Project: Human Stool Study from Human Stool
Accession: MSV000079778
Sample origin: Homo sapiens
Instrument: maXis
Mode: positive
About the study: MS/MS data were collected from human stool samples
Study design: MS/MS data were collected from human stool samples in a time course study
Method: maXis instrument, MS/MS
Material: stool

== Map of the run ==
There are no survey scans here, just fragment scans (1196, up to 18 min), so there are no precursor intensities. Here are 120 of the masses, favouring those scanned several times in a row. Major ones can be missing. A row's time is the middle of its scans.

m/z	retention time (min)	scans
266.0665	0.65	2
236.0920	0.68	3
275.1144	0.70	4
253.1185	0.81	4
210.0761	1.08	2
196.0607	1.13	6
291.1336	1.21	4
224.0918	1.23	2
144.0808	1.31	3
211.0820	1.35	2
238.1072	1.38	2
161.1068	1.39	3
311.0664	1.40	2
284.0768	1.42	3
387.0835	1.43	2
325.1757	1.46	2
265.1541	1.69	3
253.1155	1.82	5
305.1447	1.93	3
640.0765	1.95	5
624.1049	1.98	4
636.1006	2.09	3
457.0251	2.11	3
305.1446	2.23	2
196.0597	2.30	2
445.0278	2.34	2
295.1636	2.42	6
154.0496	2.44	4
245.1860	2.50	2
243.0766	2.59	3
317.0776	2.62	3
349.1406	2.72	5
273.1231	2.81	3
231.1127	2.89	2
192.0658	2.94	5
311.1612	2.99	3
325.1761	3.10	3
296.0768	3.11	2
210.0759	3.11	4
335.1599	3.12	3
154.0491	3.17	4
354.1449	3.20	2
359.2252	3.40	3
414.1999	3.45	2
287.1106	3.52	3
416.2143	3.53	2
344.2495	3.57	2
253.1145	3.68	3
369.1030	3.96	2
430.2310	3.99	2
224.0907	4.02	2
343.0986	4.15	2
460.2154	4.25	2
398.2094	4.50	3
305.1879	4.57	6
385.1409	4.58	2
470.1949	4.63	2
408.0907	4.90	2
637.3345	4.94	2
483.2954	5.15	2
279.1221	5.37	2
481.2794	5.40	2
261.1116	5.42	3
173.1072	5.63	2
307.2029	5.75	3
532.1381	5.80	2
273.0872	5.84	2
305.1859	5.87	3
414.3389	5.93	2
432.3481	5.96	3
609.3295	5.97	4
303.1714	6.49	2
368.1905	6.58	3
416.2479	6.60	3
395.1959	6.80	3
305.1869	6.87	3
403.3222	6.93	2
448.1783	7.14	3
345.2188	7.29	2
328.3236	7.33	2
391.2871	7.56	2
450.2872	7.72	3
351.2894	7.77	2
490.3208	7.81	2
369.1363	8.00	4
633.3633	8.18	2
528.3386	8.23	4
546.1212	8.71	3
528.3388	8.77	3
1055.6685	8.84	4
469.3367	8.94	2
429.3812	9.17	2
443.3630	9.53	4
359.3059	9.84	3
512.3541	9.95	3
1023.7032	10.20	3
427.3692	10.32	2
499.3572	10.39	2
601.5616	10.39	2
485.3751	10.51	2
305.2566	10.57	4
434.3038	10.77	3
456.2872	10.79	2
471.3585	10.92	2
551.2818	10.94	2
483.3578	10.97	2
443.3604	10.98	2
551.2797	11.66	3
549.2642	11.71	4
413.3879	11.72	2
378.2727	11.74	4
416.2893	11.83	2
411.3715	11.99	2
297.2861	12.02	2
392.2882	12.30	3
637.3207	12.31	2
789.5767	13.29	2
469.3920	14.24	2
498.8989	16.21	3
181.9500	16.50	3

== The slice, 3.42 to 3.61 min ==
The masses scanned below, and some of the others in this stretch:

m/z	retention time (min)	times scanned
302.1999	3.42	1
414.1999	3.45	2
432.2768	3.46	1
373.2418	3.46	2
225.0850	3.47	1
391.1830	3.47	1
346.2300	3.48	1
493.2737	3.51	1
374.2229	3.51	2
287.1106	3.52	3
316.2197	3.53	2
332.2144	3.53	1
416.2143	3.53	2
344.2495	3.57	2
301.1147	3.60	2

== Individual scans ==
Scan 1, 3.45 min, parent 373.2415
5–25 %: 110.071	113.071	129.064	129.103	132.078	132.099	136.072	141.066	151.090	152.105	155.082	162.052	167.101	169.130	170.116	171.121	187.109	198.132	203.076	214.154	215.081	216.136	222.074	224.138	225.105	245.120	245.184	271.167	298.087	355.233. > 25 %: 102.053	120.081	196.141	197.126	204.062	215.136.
Likely formula C17H32N4O5 ([M+H]+, ion C17H33N4O5+). Confidence 0.82.
Peak assignments: m/z 110.071 C5H8N3+; m/z 113.071 C5H9N2O+; m/z 120.081 C8H10N+; m/z 129.064 C5H9N2O2+; m/z 129.103 C6H13N2O+; m/z 136.072 C3H10N3O3+; m/z 141.066 C6H9N2O2+; m/z 155.082 C7H11N2O2+; m/z 167.101 C5H15N2O4+; m/z 187.109 C8H15N2O3+; m/z 197.126 C5H17N4O4+; m/z 203.076 C6H11N4O4+; m/z 204.062 C6H10N3O5+; m/z 214.154 C10H20N3O2+; m/z 224.138 C11H18N3O2+; m/z 245.184 C12H25N2O3+; m/z 271.167 C13H23N2O4+; m/z 355.233 C17H31N4O4+

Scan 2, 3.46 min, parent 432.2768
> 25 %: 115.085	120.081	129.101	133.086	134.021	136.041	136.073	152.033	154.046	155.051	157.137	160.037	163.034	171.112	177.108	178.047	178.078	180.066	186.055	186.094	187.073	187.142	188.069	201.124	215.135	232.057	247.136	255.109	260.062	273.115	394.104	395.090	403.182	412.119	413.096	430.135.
Ion formula probably C18H42NO10+. This scan alone may not settle the call. Much of the strong signal is not assigned to this ion.

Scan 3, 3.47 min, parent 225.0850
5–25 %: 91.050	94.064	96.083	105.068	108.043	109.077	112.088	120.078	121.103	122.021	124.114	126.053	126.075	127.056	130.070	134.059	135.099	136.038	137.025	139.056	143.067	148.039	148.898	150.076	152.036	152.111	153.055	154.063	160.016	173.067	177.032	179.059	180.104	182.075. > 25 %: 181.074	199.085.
Tentative formulas, best first: C10H13N2O4+, score 0.16. Small ions: 109.077 C6H9N2+.

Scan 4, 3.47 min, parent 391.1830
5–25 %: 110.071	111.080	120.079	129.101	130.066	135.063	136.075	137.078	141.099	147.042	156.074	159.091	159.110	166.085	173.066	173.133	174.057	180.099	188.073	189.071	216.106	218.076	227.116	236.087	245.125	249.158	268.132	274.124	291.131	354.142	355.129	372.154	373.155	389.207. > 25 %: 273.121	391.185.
Neutral losses: C6H10O4 to 245.125.

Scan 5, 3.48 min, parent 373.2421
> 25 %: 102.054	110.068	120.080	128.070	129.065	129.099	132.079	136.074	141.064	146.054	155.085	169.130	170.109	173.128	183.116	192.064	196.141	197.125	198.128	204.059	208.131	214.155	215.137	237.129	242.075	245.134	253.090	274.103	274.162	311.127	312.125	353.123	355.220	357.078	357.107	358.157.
Likely formula C17H32N4O5 ([M+H]+, ion C17H33N4O5+). This scan alone may not settle the call. Confidence 0.81.
Peak assignments: m/z 102.054 C4H8NO2+; m/z 120.080 C8H10N+; m/z 128.070 C6H10NO2+; m/z 129.065 C5H9N2O2+; m/z 155.085 C12H11+; m/z 173.128 C8H17N2O2+; m/z 183.116 C14H15+; m/z 197.125 C5H17N4O4+; m/z 214.155 C10H20N3O2+; m/z 215.137 C10H19N2O3+; m/z 274.162 C13H24NO5+

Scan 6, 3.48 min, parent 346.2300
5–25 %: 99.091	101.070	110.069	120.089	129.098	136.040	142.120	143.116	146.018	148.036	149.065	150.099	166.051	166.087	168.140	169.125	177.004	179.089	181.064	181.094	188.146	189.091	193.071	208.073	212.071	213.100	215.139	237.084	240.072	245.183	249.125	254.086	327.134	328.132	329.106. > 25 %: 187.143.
Likely formula C16H31N3O5 ([M+H]+, ion C16H32N3O5+). This scan alone may not settle the call. Confidence 0.75.
Peak assignments: m/z 99.091 C5H11N2+; m/z 101.070 C4H9N2O+; m/z 136.040 C7H6NO2+; m/z 146.018 C3H4N3O4+; m/z 148.036 C3H6N3O4+; m/z 166.051 C8H8NO3+; m/z 166.087 C9H12NO2+; m/z 168.140 C10H18NO+; m/z 187.143 C9H19N2O2+; m/z 189.091 C12H13O2+; m/z 215.139 C10H19N2O3+
Possible structures for C16H31N3O5 [M+H]+ (probability): Thr-Ile-Leu, CCC(C)C(NC(=O)C(N)C(C)O)C(=O)NC(CC(C)C)C(=O)O 7%; Thr-Ile-Ile, CCC(C)C(NC(=O)C(NC(=O)C(N)C(C)O)C(C)CC)C(=O)O 5%; Thr-Leu-Ile, CCC(C)C(NC(=O)C(CC(C)C)NC(=O)C(N)C(C)O)C(=O)O 4%; Thr-Leu-Leu, CC(C)CC(NC(=O)C(CC(C)C)NC(=O)C(N)C(C)O)C(=O)O 3%; none of these 81%

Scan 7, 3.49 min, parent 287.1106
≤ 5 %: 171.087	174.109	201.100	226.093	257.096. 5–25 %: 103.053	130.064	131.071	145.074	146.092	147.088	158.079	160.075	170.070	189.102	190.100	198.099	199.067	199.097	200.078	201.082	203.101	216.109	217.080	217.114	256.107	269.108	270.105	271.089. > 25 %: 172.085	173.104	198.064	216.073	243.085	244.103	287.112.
Ion formula probably C14H15N4O3+. This scan alone may not settle the call.

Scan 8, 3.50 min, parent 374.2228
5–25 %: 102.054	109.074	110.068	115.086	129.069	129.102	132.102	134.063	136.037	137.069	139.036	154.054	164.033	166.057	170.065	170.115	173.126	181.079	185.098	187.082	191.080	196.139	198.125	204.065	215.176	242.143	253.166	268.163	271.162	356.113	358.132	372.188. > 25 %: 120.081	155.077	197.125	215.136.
Small ions: 115.086 C5H11N2O+, 102.054 C4H8NO2+.

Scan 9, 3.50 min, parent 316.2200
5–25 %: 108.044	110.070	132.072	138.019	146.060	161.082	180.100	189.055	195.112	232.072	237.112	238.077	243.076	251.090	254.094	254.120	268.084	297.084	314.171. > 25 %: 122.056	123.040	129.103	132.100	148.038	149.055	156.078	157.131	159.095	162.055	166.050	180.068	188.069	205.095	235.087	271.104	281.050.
Ion formula probably C15H30N3O4+. This scan alone may not settle the call. Much of the strong signal is not assigned to this ion.

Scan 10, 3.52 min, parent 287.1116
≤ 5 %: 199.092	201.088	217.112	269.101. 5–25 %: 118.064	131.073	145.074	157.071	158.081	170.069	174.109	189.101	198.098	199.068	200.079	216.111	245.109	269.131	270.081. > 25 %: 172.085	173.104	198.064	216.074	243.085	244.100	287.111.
The ion is C14H15N4O3+.

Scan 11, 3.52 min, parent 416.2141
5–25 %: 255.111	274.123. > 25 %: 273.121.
Ion formula probably C22H30N3O5+. Confidence 0.62.
Peak assignments: m/z 273.121 C15H17N2O3+

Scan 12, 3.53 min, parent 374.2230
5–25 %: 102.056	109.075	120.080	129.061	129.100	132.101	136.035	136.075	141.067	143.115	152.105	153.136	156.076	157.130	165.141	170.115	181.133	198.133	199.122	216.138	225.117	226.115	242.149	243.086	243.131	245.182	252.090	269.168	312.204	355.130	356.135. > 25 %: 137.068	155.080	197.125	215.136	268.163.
Neutral losses: C5H7NO3 to 245.182. Small ions: 165.141 C10H17N2+, 102.056 C4H8NO2+.

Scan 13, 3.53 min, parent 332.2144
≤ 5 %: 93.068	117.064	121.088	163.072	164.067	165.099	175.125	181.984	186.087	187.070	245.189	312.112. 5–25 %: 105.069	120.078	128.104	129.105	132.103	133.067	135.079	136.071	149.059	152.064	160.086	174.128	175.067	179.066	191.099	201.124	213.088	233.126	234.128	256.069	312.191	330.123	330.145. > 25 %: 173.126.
The ion is C15H30N3O5+. This scan alone may not settle the call. Much of the strong signal is not assigned to this ion.

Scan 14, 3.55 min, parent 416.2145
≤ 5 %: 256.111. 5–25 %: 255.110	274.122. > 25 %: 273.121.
Ion formula probably C22H30N3O5+. Confidence 0.62.
Peak assignments: m/z 273.121 C15H17N2O3+

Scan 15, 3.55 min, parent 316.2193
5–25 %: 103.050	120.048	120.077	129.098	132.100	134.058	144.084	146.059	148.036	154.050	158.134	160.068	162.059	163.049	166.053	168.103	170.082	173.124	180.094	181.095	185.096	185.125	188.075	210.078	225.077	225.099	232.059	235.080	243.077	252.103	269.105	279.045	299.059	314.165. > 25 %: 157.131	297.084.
Ion formula probably C15H30N3O4+. This scan alone may not settle the call. Much of the strong signal is not assigned to this ion.

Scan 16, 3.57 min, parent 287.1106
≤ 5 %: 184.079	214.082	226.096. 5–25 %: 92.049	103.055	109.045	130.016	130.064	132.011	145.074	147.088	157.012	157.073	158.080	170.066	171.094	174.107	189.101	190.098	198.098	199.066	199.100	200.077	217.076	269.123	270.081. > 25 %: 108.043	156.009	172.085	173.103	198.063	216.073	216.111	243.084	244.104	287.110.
Neutral losses: HNCO to 244.104.

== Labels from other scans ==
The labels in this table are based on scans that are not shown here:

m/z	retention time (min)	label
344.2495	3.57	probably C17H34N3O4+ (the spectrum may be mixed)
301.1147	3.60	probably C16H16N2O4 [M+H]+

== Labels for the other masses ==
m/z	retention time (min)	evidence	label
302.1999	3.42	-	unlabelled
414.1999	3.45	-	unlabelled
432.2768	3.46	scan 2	tentatively C18H42NO10+ (the spectrum may be mixed)
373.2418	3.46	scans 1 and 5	probably C17H32N4O5 [M+H]+
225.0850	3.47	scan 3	unlabelled
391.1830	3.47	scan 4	unlabelled
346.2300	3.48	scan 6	probably C16H31N3O5 [M+H]+
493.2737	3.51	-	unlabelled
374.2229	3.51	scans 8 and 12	unlabelled
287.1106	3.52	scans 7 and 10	tentatively C14H15N4O3+
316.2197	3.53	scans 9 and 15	tentatively C15H30N3O4+ (the spectrum may be mixed)
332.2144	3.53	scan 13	probably C15H30N3O5+ (the spectrum may be mixed)
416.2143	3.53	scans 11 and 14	tentatively C22H30N3O5+